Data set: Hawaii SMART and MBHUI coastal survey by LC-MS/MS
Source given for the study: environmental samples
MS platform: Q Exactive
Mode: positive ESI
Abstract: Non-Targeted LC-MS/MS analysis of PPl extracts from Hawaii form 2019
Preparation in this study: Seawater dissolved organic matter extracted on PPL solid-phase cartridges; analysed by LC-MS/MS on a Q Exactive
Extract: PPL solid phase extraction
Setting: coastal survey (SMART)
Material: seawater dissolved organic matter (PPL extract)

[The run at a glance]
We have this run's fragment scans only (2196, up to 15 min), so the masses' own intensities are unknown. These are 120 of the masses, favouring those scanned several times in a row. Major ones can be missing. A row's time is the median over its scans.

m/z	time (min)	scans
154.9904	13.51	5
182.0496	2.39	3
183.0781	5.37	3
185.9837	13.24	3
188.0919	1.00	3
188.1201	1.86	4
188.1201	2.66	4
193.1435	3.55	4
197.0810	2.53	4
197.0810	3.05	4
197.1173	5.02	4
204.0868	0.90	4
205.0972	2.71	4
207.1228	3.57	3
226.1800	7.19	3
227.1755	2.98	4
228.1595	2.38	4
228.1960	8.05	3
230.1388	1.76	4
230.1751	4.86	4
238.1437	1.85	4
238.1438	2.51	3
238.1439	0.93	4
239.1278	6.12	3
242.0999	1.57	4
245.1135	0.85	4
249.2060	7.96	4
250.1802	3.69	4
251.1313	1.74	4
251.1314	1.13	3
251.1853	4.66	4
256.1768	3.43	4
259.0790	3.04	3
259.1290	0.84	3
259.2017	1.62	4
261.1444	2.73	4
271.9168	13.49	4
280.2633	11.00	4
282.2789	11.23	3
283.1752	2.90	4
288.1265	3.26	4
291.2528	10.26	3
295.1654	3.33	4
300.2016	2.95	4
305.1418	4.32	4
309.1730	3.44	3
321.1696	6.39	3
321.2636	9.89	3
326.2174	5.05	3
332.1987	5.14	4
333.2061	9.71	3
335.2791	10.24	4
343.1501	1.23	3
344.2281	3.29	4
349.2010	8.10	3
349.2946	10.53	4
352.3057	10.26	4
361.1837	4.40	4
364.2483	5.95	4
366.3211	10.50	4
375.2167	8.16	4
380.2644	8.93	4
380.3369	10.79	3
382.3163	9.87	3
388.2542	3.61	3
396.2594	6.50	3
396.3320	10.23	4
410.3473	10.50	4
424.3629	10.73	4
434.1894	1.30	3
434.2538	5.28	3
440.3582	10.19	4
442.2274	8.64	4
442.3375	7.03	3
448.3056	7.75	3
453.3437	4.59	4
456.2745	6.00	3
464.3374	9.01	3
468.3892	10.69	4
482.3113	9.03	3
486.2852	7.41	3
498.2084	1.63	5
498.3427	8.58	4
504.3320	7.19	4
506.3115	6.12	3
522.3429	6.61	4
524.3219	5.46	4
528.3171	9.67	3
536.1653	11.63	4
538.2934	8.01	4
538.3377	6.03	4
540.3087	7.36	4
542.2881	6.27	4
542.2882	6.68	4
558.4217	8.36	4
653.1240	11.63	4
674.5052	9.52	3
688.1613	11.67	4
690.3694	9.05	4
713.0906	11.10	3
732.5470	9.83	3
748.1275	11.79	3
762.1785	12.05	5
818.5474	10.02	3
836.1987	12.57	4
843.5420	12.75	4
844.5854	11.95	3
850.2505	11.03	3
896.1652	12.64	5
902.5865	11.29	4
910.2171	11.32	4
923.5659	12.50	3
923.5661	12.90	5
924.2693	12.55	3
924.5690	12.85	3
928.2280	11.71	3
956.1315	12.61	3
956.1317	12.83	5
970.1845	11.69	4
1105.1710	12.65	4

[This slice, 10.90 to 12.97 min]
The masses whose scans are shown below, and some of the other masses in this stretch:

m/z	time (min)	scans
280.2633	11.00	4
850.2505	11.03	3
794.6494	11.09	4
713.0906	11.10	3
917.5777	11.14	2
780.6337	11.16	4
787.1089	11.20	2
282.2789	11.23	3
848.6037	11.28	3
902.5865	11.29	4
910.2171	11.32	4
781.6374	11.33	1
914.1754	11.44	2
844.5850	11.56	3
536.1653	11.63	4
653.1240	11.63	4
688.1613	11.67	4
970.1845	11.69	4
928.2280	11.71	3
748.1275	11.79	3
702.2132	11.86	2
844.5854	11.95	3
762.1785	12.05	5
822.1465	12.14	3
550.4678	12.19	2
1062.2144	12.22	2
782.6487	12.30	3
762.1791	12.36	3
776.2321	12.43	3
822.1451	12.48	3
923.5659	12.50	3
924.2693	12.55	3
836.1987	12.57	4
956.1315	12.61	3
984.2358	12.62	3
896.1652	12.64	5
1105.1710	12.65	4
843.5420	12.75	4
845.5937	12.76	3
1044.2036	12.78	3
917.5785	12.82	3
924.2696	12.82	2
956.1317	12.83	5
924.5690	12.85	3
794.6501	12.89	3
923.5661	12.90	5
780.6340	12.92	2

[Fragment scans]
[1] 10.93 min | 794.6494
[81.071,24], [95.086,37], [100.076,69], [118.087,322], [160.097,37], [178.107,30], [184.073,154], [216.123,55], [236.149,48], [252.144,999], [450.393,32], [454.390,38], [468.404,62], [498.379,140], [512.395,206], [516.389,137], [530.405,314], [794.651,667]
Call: Ion formula probably C47H88NO8+.
Fragment ions:
- 100.076: C5H10NO+
- 118.087: C5H12NO2+
- 216.123: C10H18NO4+
- 236.149: C10H22NO5+
- 252.144: C10H22NO6+
- 468.404: C28H54NO4+
- 498.379: C28H52NO6+
- 512.395: C29H54NO6+
- 516.389: C28H54NO7+
- 530.405: C29H56NO7+
- 794.651: C47H88NO8+ precursor

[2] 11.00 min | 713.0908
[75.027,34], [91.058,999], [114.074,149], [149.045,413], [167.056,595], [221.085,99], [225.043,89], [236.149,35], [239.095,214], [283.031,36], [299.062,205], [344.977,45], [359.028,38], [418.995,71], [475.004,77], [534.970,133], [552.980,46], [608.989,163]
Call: Reads as siloxane background ion.

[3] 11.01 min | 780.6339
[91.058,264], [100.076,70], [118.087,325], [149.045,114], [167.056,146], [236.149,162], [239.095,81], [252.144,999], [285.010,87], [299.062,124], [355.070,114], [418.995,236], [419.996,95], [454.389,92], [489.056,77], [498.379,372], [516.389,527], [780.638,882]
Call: Ion formula probably C46H86NO8+.
Fragment ions:
- 100.076: C5H10NO+
- 118.087: C5H12NO2+
- 149.045: C5H9O5+
- 167.056: C5H11O6+
- 236.149: C10H22NO5+
- 252.144: C10H22NO6+
- 454.389: C27H52NO4+
- 498.379: C28H52NO6+
- 516.389: C28H54NO7+
- 780.638: C46H86NO8+ precursor

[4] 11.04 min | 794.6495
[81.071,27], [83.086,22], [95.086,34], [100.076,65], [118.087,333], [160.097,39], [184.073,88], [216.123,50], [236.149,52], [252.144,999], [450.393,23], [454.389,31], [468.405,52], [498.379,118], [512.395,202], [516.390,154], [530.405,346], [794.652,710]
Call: Ion formula probably C47H88NO8+.
Fragment ions:
- 100.076: C5H10NO+
- 118.087: C5H12NO2+
- 216.123: C10H18NO4+
- 236.149: C10H22NO5+
- 252.144: C10H22NO6+
- 468.405: C28H54NO4+
- 498.379: C28H52NO6+
- 512.395: C29H54NO6+
- 516.390: C28H54NO7+
- 530.405: C29H56NO7+
- 794.652: C47H88NO8+ precursor

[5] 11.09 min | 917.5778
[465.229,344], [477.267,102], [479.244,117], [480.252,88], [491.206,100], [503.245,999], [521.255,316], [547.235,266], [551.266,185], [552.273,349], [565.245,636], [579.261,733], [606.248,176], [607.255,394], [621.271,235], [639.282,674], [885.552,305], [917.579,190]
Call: Ion formula probably C56H77N4O7+.
Chance of each structure for C56H76N4O7 [M+H]+:
- C=Cc1c(C)c2cc3nc(c4c5nc(cc6[nH]c(cc1[nH]2)c(C)c6CC)C(C)=C5C(=O)OC4(OC)C(=O)OC)C(CCC(=O)OCC=C(C)CCCC(C)CCCC(C)CCCC(C)C)C3C (0.27)
- C=Cc1c2[nH]c(c1C)C=C1N=C(C(=C(O)C(=O)OC)C3=NC(=CC4=NC(=C2)C(C)=C4CC)C(C)=C3C(=O)OC)C(CCC(=O)OCC=C(C)CCCC(C)CCCC(C)CCCC(C)C)C1C (0.04)
- not listed (0.69)
Fragment ions:
- 491.206: C27H29N3O6+•
- 547.235: C33H31N4O4+
- 551.266: C33H35N4O4+
- 552.273: C30H38N3O7+
- 565.245: C33H33N4O5+
- 579.261: C34H35N4O5+
- 606.248: C35H34N4O6+•
- 607.255: C35H35N4O6+
- 621.271: C36H37N4O6+
- 639.282: C36H39N4O7+
- 885.552: C55H73N4O6+
- 917.579: C56H77N4O7+ precursor

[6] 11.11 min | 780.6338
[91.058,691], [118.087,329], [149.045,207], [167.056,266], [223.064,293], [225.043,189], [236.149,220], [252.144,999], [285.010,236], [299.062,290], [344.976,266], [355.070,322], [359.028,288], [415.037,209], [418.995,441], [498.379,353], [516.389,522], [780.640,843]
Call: Small ions: 149.045 C5H9O5+, 118.087 C5H12NO2+.

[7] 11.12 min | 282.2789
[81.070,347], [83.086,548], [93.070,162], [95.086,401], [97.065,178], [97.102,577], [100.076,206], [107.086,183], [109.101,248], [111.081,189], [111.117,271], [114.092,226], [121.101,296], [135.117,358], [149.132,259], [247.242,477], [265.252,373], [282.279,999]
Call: A weak lead: FA 18:1 amide, C18H35NO, [M+H]+.
Fragment ions:
- 81.070: C6H9+
- 83.086: C6H11+
- 93.070: C7H9+
- 95.086: C7H11+
- 97.065: C6H9O+
- 97.102: C7H13+
- 100.076: C5H10NO+
- 107.086: C8H11+
- 109.101: C8H13+
- 111.081: C7H11O+
- 111.117: C8H15+
- 114.092: C6H12NO+
- 121.101: C9H13+
- 135.117: C10H15+
- 149.132: C11H17+
- 247.242: C18H31+
- 265.252: C18H33O+
- 282.279: C18H36NO+ precursor

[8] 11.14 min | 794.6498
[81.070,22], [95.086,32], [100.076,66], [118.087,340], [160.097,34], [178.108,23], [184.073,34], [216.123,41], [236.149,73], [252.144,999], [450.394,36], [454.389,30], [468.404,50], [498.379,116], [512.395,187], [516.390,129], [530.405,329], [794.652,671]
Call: Ion formula probably C47H88NO8+.
Fragment ions:
- 100.076: C5H10NO+
- 118.087: C5H12NO2+
- 216.123: C10H18NO4+
- 236.149: C10H22NO5+
- 252.144: C10H22NO6+
- 468.404: C28H54NO4+
- 498.379: C28H52NO6+
- 512.395: C29H54NO6+
- 516.390: C28H54NO7+
- 530.405: C29H56NO7+
- 794.652: C47H88NO8+ precursor

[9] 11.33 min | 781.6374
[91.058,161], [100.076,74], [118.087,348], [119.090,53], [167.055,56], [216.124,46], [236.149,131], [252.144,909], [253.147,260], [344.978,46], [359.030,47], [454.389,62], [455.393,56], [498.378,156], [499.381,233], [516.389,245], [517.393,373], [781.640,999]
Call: Small ions: 118.087 C5H12NO2+, 100.076 C5H10NO+.

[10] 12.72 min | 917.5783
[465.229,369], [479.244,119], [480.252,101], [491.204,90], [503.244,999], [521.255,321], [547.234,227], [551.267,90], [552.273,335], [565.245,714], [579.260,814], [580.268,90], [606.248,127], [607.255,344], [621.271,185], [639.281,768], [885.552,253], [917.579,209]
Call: Ion formula probably C56H77N4O7+.
Chance of each structure for C56H76N4O7 [M+H]+:
- C=Cc1c(C)c2cc3nc(c4c5nc(cc6[nH]c(cc1[nH]2)c(C)c6CC)C(C)=C5C(=O)OC4(OC)C(=O)OC)C(CCC(=O)OCC=C(C)CCCC(C)CCCC(C)CCCC(C)C)C3C (0.27)
- C=Cc1c2[nH]c(c1C)C=C1N=C(C(=C(O)C(=O)OC)C3=NC(=CC4=NC(=C2)C(C)=C4CC)C(C)=C3C(=O)OC)C(CCC(=O)OCC=C(C)CCCC(C)CCCC(C)CCCC(C)C)C1C (0.04)
- not listed (0.69)
Fragment ions:
- 547.234: C33H31N4O4+
- 551.267: C33H35N4O4+
- 552.273: C30H38N3O7+
- 565.245: C33H33N4O5+
- 579.260: C34H35N4O5+
- 607.255: C35H35N4O6+
- 621.271: C36H37N4O6+
- 639.281: C36H39N4O7+
- 885.552: C55H73N4O6+
- 917.579: C56H77N4O7+ precursor

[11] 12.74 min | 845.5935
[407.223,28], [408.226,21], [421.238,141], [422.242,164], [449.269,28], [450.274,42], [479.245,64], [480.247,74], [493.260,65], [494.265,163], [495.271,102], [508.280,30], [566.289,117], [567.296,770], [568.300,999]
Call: Ion formula probably C54H77N4O4+.

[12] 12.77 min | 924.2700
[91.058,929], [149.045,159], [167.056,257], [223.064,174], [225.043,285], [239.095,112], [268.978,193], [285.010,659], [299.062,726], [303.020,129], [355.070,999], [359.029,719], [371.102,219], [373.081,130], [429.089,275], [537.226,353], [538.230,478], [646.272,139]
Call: Reads as siloxane background ion.

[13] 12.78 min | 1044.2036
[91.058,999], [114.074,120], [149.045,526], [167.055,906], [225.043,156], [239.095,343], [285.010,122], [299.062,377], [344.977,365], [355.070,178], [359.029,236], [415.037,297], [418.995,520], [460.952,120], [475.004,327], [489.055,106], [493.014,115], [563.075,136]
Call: Reads as siloxane background ion.

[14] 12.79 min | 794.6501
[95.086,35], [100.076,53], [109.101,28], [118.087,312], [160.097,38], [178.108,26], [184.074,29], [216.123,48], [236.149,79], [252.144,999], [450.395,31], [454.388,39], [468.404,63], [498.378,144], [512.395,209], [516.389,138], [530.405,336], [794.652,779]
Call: Ion formula probably C47H88NO8+.
Fragment ions:
- 100.076: C5H10NO+
- 118.087: C5H12NO2+
- 216.123: C10H18NO4+
- 236.149: C10H22NO5+
- 252.144: C10H22NO6+
- 498.378: C28H52NO6+
- 512.395: C29H54NO6+
- 516.389: C28H54NO7+
- 530.405: C29H56NO7+
- 794.652: C47H88NO8+ precursor

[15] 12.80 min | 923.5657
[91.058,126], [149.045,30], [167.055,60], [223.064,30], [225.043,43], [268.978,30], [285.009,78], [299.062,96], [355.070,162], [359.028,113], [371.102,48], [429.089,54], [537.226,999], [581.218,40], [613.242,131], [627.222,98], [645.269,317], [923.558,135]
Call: Ion C56H76N4NaO6+, likely [M+Na]+ of C56H76N4O6; structure open. Likely class: Tetrapyrroles and derivatives. This ion alone may not settle the call.
Fragment ions:
- 167.055: C5H11O6+
- 355.070: C19H12N2NaO4+
- 371.102: C20H16N2NaO4+
- 581.218: C34H30N4NaO4+
- 613.242: C35H34N4NaO5+
- 627.222: C35H32N4NaO6+
- 645.269: C36H38N4NaO6+
- 923.558: C56H76N4NaO6+ precursor

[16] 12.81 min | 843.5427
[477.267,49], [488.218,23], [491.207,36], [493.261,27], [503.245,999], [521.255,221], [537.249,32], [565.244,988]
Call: Ion C53H71N4O5+, likely [M+H]+ of C53H70N4O5; structure open. Likely class: Tetrapyrroles and derivatives.
Chance of each structure for C53H70N4O5 [M+H]+:
- Aristophyll-C, C=Cc1c(C)c2cc3nc(c4c5[nH]c(cc6nc(cc1[nH]2)C(C)=C6CC)c(C)c5C(=O)OC4=O)C(CCC(=O)OCC=C(C)CCCC(C)CCCC(C)CCCC(C)C)C3C (0.39)
- C=CC1=C(C)c2cc3[nH]c(c4c5[nH]c(cc6nc(cc1n2)C(C)=C6CC)c(C)c5C(=O)OC4=O)C(CCC(=O)OCC(C)=CCCC(C)CCCC(C)CCCC(C)CC)C3C (0.05)
- not listed (0.56)
Fragment ions:
- 477.267: C31H33N4O+
- 503.245: C32H31N4O2+
- 521.255: C32H33N4O3+
- 565.244: C33H33N4O5+

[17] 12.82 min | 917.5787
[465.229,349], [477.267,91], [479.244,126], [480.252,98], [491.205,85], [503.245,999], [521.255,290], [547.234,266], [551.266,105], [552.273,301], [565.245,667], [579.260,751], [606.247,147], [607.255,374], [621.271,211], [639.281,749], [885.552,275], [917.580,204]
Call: Ion formula probably C56H77N4O7+.
Chance of each structure for C56H76N4O7 [M+H]+:
- C=Cc1c(C)c2cc3nc(c4c5nc(cc6[nH]c(cc1[nH]2)c(C)c6CC)C(C)=C5C(=O)OC4(OC)C(=O)OC)C(CCC(=O)OCC=C(C)CCCC(C)CCCC(C)CCCC(C)C)C3C (0.27)
- C=Cc1c2[nH]c(c1C)C=C1N=C(C(=C(O)C(=O)OC)C3=NC(=CC4=NC(=C2)C(C)=C4CC)C(C)=C3C(=O)OC)C(CCC(=O)OCC=C(C)CCCC(C)CCCC(C)CCCC(C)C)C1C (0.04)
- not listed (0.69)
Fragment ions:
- 477.267: C31H33N4O+
- 547.234: C33H31N4O4+
- 551.266: C33H35N4O4+
- 552.273: C30H38N3O7+
- 565.245: C33H33N4O5+
- 579.260: C34H35N4O5+
- 606.247: C35H34N4O6+•
- 607.255: C35H35N4O6+
- 621.271: C36H37N4O6+
- 639.281: C36H39N4O7+
- 885.552: C55H73N4O6+
- 917.580: C56H77N4O7+ precursor

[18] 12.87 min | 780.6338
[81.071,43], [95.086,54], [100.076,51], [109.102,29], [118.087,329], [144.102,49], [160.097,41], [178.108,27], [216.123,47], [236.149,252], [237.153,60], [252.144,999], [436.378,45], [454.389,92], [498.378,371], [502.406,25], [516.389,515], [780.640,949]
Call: Ion formula probably C46H86NO8+.
Fragment ions:
- 81.071: C6H9+
- 95.086: C7H11+
- 100.076: C5H10NO+
- 118.087: C5H12NO2+
- 144.102: C7H14NO2+
- 160.097: C7H14NO3+
- 216.123: C10H18NO4+
- 236.149: C10H22NO5+
- 252.144: C10H22NO6+
- 436.378: C27H50NO3+
- 454.389: C27H52NO4+
- 498.378: C28H52NO6+
- 516.389: C28H54NO7+
- 780.640: C46H86NO8+ precursor

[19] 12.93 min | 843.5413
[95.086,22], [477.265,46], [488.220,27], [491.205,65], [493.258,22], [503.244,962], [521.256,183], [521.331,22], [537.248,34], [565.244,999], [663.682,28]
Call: Ion formula probably C53H71N4O5+.
Fragment ions:
- 503.244: C32H31N4O2+
- 521.256: C32H33N4O3+
- 565.244: C33H33N4O5+

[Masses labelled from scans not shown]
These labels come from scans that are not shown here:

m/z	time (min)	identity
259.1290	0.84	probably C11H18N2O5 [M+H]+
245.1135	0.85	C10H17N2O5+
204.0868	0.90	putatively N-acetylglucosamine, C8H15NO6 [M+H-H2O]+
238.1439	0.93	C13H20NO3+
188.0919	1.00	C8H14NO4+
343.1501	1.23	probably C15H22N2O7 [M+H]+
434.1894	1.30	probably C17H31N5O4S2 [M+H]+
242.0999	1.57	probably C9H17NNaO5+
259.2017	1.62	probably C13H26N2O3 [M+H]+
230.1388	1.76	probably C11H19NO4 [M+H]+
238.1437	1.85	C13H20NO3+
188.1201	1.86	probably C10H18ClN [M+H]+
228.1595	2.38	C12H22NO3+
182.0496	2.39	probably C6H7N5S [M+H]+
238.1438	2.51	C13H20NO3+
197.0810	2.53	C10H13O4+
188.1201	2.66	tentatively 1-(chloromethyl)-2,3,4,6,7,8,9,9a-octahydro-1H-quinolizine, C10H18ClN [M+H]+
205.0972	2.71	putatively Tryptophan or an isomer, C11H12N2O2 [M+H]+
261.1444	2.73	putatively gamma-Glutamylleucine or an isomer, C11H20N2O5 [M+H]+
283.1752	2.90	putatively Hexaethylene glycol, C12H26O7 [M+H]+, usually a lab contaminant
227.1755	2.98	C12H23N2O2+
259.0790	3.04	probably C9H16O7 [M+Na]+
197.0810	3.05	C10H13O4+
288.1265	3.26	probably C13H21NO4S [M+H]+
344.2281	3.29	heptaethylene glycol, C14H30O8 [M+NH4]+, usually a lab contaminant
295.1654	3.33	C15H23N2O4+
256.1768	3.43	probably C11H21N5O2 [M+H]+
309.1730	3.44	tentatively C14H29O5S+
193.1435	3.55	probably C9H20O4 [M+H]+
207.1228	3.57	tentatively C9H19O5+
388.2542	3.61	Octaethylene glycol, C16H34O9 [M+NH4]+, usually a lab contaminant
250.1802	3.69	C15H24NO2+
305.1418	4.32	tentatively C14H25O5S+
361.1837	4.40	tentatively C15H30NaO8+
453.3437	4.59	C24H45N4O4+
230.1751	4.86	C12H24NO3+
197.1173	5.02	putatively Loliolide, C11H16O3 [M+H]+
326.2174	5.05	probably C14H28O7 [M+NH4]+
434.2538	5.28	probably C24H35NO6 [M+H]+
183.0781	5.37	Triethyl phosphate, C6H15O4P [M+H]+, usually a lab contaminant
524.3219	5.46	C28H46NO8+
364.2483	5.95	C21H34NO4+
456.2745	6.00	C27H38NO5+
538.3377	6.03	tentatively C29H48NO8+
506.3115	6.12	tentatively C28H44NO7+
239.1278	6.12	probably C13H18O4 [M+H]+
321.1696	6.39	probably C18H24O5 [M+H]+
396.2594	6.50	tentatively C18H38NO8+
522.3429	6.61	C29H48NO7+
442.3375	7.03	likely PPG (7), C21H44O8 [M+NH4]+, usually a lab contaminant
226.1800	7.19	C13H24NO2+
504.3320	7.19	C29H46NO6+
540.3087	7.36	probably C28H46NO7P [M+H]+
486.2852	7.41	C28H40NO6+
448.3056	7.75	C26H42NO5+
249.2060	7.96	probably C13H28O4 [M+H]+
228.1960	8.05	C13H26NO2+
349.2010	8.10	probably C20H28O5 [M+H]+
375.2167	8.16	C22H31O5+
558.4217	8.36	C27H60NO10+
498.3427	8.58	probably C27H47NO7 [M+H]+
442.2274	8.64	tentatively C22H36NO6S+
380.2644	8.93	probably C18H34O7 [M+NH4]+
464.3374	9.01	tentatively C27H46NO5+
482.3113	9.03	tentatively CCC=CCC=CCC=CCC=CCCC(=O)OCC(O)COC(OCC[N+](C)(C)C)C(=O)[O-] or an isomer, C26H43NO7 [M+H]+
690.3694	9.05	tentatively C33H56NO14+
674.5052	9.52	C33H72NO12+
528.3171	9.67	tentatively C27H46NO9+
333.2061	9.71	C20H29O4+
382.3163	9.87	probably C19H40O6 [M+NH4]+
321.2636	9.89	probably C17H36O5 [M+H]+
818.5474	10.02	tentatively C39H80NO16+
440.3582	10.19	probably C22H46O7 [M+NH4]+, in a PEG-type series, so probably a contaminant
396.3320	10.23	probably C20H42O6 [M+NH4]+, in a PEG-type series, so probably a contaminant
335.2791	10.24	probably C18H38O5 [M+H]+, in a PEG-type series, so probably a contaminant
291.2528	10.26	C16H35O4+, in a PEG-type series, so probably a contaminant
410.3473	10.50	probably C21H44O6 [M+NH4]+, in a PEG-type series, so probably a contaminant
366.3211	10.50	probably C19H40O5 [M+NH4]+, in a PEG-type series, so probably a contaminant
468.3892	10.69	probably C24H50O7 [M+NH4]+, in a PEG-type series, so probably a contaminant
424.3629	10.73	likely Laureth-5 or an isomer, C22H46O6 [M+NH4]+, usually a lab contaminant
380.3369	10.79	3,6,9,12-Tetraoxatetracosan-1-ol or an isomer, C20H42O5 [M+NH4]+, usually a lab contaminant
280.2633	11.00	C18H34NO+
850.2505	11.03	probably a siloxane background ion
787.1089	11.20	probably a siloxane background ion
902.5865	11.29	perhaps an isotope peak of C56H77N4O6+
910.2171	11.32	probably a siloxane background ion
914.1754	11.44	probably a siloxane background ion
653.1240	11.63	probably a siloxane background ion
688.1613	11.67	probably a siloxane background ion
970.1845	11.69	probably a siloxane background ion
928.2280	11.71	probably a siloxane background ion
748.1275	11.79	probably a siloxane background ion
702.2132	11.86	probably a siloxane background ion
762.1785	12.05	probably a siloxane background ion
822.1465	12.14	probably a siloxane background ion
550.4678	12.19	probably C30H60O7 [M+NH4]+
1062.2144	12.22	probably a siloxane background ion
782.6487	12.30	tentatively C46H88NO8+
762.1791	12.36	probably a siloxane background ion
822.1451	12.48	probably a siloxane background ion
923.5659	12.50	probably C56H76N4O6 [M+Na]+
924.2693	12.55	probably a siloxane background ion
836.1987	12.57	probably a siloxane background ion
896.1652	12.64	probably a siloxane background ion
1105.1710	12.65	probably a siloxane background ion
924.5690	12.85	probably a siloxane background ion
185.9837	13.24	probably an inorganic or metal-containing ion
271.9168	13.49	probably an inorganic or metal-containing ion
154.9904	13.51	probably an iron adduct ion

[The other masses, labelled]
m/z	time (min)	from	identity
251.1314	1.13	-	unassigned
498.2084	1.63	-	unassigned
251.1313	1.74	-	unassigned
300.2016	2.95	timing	probably [M+NH4]+ of the molecule that gives 283.1752 (putatively Hexaethylene glycol), usually a lab contaminant
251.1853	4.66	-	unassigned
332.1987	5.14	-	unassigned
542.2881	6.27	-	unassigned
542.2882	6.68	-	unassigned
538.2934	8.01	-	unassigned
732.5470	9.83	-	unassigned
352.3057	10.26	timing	probably [M+NH4]+ of the molecule that gives 335.2791 (C18H38O5), in a PEG-type series, so probably a contaminant
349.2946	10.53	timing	probably [M+H]+ of the molecule that gives 366.3211 (C19H40O5), in a PEG-type series, so probably a contaminant
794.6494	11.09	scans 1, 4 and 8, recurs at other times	tentatively C47H88NO8+ (perhaps background, or a peak's tail)
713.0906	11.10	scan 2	probably a siloxane background ion
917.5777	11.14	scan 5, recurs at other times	tentatively C56H77N4O7+ (perhaps background, or a peak's tail)
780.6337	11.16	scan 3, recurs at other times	tentatively C46H86NO8+ (perhaps background, or a peak's tail)
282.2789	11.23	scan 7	tentatively FA 18:1 amide, C18H35NO [M+H]+, usually a lab contaminant
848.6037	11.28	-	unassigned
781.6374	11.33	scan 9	unassigned
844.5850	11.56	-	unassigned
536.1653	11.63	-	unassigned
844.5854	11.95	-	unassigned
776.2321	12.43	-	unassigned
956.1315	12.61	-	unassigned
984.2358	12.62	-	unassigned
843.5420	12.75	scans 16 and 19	probably C53H70N4O5 [M+H]+
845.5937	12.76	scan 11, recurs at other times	tentatively C54H77N4O4+ (perhaps background, or a peak's tail)
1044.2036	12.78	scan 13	probably a siloxane background ion
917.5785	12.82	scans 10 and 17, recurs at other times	tentatively C56H77N4O7+ (perhaps background, or a peak's tail)
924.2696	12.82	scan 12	probably a siloxane background ion
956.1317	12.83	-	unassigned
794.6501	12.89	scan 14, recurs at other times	tentatively C47H88NO8+ (perhaps background, or a peak's tail)
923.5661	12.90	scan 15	probably C56H76N4O6 [M+Na]+
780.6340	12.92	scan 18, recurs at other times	tentatively C46H86NO8+ (perhaps background, or a peak's tail)

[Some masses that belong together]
- At 2.90 min, 2 masses probably come from one molecule, putatively Hexaethylene glycol (C12H26O7), usually a lab contaminant: 283.1752 [M+H]+ and 300.2016 [M+NH4]+.
- At 10.24 min, 2 masses probably come from one molecule, C18H38O5, in a PEG-type series, so probably a contaminant: 335.2791 [M+H]+ and 352.3057 [M+NH4]+.
- At 10.50 min, 2 masses probably come from one molecule, C19H40O5, in a PEG-type series, so probably a contaminant: 366.3211 [M+NH4]+ and 349.2946 [M+H]+.